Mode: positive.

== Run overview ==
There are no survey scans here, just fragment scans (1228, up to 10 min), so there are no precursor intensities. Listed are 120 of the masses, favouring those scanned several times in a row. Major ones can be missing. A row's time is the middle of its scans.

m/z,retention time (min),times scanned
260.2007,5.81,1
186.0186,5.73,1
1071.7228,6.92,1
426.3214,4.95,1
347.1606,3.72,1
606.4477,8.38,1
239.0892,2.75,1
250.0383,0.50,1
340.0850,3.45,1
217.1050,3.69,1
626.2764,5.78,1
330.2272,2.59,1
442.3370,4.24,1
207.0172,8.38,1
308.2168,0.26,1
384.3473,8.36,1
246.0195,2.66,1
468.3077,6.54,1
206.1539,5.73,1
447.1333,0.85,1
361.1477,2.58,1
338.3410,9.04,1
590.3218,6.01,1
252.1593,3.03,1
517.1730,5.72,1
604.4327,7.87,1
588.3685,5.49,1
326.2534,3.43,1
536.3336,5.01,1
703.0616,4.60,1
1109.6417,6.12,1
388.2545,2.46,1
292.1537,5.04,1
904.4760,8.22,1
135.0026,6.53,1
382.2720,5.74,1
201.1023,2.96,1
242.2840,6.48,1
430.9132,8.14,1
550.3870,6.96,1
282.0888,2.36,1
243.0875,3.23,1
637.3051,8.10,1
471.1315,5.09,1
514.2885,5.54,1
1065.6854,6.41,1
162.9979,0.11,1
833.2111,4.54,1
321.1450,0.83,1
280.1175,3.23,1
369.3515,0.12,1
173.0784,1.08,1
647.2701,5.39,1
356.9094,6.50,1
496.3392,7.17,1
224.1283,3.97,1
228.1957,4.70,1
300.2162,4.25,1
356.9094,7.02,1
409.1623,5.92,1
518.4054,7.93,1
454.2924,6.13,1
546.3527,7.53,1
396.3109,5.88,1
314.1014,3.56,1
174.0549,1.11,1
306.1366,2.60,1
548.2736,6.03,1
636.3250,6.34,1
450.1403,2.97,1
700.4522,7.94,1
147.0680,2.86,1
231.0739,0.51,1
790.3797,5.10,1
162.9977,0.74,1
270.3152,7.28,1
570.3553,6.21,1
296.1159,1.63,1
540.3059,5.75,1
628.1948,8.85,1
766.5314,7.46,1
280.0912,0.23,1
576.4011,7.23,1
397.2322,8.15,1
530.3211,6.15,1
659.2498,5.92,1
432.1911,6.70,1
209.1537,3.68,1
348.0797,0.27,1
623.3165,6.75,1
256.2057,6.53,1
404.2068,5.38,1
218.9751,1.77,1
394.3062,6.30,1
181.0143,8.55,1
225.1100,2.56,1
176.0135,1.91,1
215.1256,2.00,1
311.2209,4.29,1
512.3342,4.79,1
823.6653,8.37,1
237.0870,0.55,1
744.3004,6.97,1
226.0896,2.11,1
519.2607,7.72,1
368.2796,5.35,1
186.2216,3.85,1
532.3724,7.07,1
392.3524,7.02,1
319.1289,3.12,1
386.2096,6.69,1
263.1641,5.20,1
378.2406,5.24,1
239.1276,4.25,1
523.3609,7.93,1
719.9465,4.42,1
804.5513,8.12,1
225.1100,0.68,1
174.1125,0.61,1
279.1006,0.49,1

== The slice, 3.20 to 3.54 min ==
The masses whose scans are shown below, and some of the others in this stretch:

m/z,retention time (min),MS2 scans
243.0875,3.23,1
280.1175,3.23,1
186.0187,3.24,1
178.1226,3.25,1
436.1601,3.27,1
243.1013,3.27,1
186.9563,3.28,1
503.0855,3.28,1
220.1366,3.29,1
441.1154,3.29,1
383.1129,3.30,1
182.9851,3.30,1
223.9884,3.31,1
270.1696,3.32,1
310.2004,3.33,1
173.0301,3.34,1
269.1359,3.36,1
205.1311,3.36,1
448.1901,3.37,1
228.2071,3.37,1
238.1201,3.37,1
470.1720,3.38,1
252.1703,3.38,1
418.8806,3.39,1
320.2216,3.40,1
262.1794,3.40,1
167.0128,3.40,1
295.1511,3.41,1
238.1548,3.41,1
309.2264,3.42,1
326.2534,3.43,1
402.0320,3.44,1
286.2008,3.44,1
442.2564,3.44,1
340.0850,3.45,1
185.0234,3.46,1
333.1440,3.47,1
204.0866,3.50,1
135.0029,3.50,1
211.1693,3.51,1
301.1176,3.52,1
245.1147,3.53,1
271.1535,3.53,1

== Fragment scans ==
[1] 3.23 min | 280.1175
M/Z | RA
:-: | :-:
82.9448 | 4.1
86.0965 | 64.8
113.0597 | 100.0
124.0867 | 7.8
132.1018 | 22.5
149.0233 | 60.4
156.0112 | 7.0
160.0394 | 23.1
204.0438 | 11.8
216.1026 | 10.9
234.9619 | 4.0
[M+H]+ of C14H17NO5; a weak lead is 2-[[(1S)-1-carboxy-3-methylbutyl]carbamoyl]benzoic acid, CC(C)CC(NC(=O)c1ccccc1C(=O)O)C(=O)O or something close to it.
Annotated peaks: 216.1026 C13H14NO2+ (CH2O2 + H2O lost) | 160.0394 C9H6NO2+ | 149.0233 C8H5O3+ | 132.1018 C6H14NO2+ | 113.0597 C6H9O2+ | 86.0965 C5H12N+

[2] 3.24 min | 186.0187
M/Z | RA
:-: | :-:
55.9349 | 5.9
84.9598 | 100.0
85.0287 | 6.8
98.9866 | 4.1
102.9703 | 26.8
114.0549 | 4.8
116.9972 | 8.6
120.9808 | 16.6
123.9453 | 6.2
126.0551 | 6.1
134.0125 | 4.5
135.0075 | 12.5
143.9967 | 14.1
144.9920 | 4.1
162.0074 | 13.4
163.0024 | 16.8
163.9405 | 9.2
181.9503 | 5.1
Likely calcium adduct ion: CaC4H8N3O3+.

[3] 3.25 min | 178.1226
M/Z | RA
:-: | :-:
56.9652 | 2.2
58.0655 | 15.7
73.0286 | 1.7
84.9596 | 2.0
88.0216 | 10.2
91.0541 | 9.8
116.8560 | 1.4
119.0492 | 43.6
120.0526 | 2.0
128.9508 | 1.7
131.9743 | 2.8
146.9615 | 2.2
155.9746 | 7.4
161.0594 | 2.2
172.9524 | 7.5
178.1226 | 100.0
Ion formula C11H16NO+; adduct and structure open. This scan alone may not settle the call.
Annotated peaks: 178.1226 C11H16NO+ precursor | 119.0492 C8H7O+ (C3H9N lost) | 91.0541 C7H7+ (C4H9NO lost) | 58.0655 C3H8N+

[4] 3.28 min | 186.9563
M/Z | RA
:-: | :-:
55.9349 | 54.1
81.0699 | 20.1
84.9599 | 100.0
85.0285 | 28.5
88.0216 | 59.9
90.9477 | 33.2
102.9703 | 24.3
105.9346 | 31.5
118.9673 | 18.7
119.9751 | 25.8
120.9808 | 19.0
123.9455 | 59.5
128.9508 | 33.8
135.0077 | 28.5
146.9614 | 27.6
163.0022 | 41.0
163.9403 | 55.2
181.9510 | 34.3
Likely inorganic or metal-containing ion.

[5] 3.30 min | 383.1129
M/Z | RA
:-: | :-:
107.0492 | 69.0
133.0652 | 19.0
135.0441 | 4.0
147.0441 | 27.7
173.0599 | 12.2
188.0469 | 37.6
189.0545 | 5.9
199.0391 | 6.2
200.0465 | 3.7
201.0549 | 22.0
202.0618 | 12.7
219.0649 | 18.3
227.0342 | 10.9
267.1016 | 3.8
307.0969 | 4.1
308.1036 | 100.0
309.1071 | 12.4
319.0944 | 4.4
Tentative composition C21H19O7+.
Annotated peaks: 308.1036 C19H16O4+• | 307.0969 C19H15O4+ (C2H4O3 lost) | 227.0342 C13H7O4+ | 219.0649 C12H11O4+ | 202.0618 C12H10O3+• | 201.0549 C12H9O3+ | 199.0391 C12H7O3+ | 189.0545 C11H9O3+ | 188.0469 C11H8O3+• | 173.0599 C11H9O2+ | 147.0441 C9H7O2+ | 133.0652 C9H9O+ | 107.0492 C7H7O+

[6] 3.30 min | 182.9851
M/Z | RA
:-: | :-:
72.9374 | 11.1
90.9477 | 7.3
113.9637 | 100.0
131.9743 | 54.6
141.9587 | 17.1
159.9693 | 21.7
Likely inorganic or metal-containing ion.

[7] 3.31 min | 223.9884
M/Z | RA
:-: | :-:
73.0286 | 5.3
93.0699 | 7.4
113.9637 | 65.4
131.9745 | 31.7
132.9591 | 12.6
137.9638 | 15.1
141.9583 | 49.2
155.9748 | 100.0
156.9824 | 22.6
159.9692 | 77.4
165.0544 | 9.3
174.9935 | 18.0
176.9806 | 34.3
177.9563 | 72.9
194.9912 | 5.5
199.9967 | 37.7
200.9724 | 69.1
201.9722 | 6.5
Likely inorganic or metal-containing ion.

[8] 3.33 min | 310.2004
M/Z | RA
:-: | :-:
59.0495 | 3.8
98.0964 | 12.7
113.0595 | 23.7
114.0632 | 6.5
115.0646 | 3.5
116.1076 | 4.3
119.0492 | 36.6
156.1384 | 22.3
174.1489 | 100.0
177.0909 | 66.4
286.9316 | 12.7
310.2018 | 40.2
Tentative composition C17H28NO4+.
Annotated peaks: 310.2018 C17H28NO4+ precursor | 177.0909 C11H13O2+ | 174.1489 C9H20NO2+ | 156.1384 C9H18NO+ | 119.0492 C8H7O+ | 116.1076 C6H14NO+ | 113.0595 C6H9O2+ | 98.0964 C6H12N+

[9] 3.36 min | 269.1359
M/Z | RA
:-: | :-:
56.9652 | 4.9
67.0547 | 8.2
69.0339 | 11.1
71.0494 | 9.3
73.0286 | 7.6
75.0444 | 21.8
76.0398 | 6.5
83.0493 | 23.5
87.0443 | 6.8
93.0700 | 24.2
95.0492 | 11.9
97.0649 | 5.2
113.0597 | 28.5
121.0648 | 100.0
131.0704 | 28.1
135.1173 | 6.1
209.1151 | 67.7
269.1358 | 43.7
Likely formula C12H22O5 ([M+Na]+, ion C12H22NaO5+). Another ion of the same compound would help confirm this.
Annotated peaks: 269.1358 C12H22NaO5+ precursor | 209.1151 C10H18NaO3+ (C2H4O2 lost) | 135.1173 C10H15+ | 131.0704 C6H11O3+ | 121.0648 C8H9O+ | 113.0597 C6H9O2+ | 97.0649 C6H9O+ | 95.0492 C6H7O+ | 93.0700 C7H9+ | 87.0443 C4H7O2+ | 83.0493 C5H7O+ | 75.0444 C3H7O2+ | 73.0286 C3H5O2+ | 71.0494 C4H7O+ | 69.0339 C4H5O+ | 67.0547 C5H7+

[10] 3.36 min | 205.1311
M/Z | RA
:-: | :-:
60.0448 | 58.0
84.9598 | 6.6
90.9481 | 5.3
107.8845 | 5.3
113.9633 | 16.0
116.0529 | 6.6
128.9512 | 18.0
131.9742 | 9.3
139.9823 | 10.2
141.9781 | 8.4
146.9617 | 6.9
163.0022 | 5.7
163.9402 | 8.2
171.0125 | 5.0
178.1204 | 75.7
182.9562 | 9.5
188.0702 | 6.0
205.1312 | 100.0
Ion formula C10H18N2NaO+; adduct and structure open. This scan alone may not settle the call.
Annotated peaks: 205.1312 C10H18N2NaO+ precursor | 178.1204 C9H17NNaO+ (HCN lost) | 60.0448 C2H6NO+

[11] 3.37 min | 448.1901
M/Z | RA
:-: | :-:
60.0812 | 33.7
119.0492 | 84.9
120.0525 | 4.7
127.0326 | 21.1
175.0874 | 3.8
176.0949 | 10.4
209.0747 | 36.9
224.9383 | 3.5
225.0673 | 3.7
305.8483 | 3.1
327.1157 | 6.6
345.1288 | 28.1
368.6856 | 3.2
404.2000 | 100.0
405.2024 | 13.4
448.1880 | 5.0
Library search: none. Candidate ion formulas, none certain: C22H30N3O5S+, score 0.65. Top candidate: [M+H]+ of C22H29N3O5S. If C22H30N3O5S+: assigned product ions: 404.2000 C21H30N3O3S+, 327.1157 C18H19N2O2S+, 209.0747 C10H13N2OS+, 127.0326 C5H7N2S+, 119.0492 C8H7O+, 60.0812 C3H10N+. Neutral losses: CO2 to 404.2000.

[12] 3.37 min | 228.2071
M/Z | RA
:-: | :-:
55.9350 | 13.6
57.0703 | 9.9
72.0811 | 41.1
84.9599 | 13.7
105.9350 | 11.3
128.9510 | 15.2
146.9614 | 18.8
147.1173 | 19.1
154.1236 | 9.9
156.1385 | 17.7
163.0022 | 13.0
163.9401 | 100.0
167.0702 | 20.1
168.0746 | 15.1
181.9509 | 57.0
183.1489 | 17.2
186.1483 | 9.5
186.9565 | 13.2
Tentative composition C12H26N3O+. This scan alone may not settle the call.

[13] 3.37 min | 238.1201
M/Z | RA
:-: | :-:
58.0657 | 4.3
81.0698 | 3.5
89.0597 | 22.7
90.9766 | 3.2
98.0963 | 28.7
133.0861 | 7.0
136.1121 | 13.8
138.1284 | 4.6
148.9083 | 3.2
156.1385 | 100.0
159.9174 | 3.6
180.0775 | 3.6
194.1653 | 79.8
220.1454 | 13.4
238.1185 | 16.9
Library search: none. No formula scored well. Fragments with one fitting formula: 156.1385 C9H18NO+, 136.1121 C9H14N+, 133.0861 C6H13O3+, 98.0963 C6H12N+, 89.0597 C4H9O2+.

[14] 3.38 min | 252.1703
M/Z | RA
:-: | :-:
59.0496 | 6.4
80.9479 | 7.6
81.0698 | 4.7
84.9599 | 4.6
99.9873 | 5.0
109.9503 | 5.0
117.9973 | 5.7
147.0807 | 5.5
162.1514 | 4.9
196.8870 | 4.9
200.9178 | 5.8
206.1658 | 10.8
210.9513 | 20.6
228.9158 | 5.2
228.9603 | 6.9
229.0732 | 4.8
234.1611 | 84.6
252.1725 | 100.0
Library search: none. Candidate ion formulas, none certain: C13H22N3O2+, score 0.87. Top candidate: [M+H]+ of C13H21N3O2. If C13H22N3O2+: fragments: 234.1611 C13H20N3O+, 206.1658 C12H20N3+, 147.0807 C10H11O+, 81.0698 C6H9+, 59.0496 C3H7O+. Neutral losses: H2O to 234.1611, CH2O2 to 206.1658.

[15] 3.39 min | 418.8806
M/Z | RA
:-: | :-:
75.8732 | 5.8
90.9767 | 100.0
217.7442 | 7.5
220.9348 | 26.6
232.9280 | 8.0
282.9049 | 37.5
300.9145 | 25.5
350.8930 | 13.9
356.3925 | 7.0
Likely inorganic or metal-containing ion.

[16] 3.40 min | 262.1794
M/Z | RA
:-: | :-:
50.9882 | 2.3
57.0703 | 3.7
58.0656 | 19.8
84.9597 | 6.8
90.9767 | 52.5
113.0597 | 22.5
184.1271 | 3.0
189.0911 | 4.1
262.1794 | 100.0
Ion formula C16H24NO2+; adduct and structure open. This scan alone may not settle the call.

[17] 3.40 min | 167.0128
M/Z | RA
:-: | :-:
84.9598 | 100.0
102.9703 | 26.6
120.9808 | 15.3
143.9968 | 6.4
Likely inorganic or metal-containing ion.

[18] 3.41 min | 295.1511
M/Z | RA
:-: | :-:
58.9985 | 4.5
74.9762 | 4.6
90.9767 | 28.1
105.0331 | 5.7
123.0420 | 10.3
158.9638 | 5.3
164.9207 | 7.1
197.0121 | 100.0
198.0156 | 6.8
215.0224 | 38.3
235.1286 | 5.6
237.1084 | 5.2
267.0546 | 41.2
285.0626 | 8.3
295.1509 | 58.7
Tentative composition C14H24NaO5+. Another ion of the same compound would help confirm this. Some main peaks are unassigned, so the spectrum may be mixed.

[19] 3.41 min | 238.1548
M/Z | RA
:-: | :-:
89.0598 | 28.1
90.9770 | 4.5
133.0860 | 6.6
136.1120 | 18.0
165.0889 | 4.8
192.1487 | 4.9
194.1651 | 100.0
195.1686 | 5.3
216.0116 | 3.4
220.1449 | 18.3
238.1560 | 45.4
Likely formula C12H19N3O2 ([M+H]+, ion C12H20N3O2+).
Annotated peaks: 238.1560 C12H20N3O2+ precursor | 220.1449 C12H18N3O+ (H2O lost) | 194.1651 C11H20N3+ (CO2 lost) | 192.1487 C11H18N3+ (CH2O2 lost) | 136.1120 C9H14N+

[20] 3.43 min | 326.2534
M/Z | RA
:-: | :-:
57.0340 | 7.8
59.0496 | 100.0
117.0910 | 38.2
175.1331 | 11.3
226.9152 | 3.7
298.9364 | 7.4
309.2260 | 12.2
[M+NH4]+ of C15H32O6, probably PPG (5), CC(O)COC(C)COC(C)COC(C)COC(C)CO. Likely class: Organooxygen compounds.
Chance of each structure for C15H32O6 [M+NH4]+: PPG (5), CC(O)COC(C)COC(C)COC(C)COC(C)CO, p=0.71 | OCCCOCCCOCCCOCCCOCCCO, p=0.09 | CC(O)COCC(C)OC(C)COCC(C)OC(C)CO, p=0.03 | none of these, p=0.17
Annotated peaks: 309.2260 C15H33O6+ (NH3 lost) | 175.1331 C9H19O3+ | 117.0910 C6H13O2+ | 59.0496 C3H7O+ | 57.0340 C3H5O+

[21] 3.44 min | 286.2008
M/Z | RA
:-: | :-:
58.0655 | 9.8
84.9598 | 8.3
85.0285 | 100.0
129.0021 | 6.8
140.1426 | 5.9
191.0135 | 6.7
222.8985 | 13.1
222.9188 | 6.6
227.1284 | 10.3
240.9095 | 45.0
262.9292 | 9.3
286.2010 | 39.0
Ion formula C15H28NO4+; adduct and structure open. Likely class: Fatty Acyls. This scan alone may not settle the call.
Annotated peaks: 286.2010 C15H28NO4+ precursor | 227.1284 C12H19O4+ (C3H9N lost) | 140.1426 C9H18N+ | 85.0285 C4H5O2+ | 58.0655 C3H8N+

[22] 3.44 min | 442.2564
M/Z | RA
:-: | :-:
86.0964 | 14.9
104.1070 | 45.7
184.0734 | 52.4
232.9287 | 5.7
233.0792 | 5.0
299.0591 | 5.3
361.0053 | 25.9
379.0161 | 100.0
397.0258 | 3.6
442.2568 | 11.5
Tentative composition C19H41NO8P+. Some main peaks are unassigned, so the spectrum may be mixed.

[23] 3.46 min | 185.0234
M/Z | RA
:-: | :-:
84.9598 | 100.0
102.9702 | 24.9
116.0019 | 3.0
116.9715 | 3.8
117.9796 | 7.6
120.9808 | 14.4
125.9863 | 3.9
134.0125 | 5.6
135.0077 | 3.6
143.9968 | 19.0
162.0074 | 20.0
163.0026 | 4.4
Likely calcium adduct ion: CaC5H9N2O3+.

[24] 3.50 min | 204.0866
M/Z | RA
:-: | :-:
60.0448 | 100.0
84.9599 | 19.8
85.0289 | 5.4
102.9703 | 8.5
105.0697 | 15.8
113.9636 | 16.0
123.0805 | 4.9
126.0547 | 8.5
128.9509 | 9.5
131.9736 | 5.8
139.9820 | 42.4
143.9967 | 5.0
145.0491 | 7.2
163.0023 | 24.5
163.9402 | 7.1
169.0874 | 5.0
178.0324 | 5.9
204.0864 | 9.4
Tentative composition C8H14NO5+. The call may need more than this one scan.

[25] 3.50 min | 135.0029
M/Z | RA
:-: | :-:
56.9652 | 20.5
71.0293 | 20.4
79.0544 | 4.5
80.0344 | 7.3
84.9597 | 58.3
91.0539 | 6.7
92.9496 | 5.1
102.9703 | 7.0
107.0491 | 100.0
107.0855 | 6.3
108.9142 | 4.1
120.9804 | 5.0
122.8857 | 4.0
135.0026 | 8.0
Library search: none. No formula scored well.

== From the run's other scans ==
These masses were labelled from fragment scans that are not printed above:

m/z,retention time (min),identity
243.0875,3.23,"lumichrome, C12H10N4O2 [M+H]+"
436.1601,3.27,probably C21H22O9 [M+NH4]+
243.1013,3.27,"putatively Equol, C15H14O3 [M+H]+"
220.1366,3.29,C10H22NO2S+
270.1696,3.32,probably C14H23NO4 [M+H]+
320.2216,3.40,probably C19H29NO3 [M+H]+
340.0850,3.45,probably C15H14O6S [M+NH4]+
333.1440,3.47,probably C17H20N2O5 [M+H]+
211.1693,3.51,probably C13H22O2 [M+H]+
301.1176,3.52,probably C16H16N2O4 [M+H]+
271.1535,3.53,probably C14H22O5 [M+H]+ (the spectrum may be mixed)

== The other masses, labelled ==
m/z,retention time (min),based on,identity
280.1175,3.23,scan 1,"tentatively 2-[[(1S)-1-carboxy-3-methylbutyl]carbamoyl]benzoic acid or an isomer, C14H17NO5 [M+H]+"
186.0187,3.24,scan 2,probably a calcium adduct ion
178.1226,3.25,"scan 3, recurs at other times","probably C11H16NO+ (perhaps background, or a peak's tail)"
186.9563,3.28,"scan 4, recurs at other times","probably an inorganic or metal-containing ion (perhaps background, or a peak's tail)"
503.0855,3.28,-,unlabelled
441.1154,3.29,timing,probably [M+Na]+ of the molecule that gives 436.1601 (C21H22O9)
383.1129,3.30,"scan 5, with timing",probably [M+H-2H2O]+ of the molecule that gives 436.1601 (C21H22O9)
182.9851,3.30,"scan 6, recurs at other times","probably an inorganic or metal-containing ion (perhaps background, or a peak's tail)"
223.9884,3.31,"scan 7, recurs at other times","probably an inorganic or metal-containing ion (perhaps background, or a peak's tail)"
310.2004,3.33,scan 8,tentatively C17H28NO4+
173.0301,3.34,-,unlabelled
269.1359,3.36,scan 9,probably C12H22O5 [M+Na]+
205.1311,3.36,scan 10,probably C10H18N2NaO+
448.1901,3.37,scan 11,unlabelled
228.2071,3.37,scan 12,tentatively C12H26N3O+
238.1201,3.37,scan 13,unlabelled
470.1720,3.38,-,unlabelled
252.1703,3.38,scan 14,unlabelled
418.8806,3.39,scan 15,probably an inorganic or metal-containing ion
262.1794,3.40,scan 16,probably C16H24NO2+
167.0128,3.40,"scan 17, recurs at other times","probably an inorganic or metal-containing ion (perhaps background, or a peak's tail)"
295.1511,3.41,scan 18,tentatively C14H24NaO5+ (the spectrum may be mixed)
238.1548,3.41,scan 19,probably C12H19N3O2 [M+H]+
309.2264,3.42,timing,"probably [M+H]+ of the molecule that gives 326.2534 (likely PPG (5)), usually a lab contaminant"
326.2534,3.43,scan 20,"likely PPG (5), C15H32O6 [M+NH4]+, usually a lab contaminant"
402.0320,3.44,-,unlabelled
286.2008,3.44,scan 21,probably C15H28NO4+
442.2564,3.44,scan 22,tentatively C19H41NO8P+ (the spectrum may be mixed)
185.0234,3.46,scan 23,probably a calcium adduct ion
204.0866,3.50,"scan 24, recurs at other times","tentatively C8H14NO5+ (perhaps background, or a peak's tail)"
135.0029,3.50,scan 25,unlabelled
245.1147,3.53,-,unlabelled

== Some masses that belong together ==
- At 3.27 min, 3 masses probably come from one molecule, C21H22O9: 436.1601 [M+NH4]+, 441.1154 [M+Na]+ and 383.1129 [M+H-2H2O]+.
- At 3.43 min, 2 masses probably come from one molecule, likely PPG (5) (C15H32O6), usually a lab contaminant: 326.2534 [M+NH4]+ and 309.2264 [M+H]+.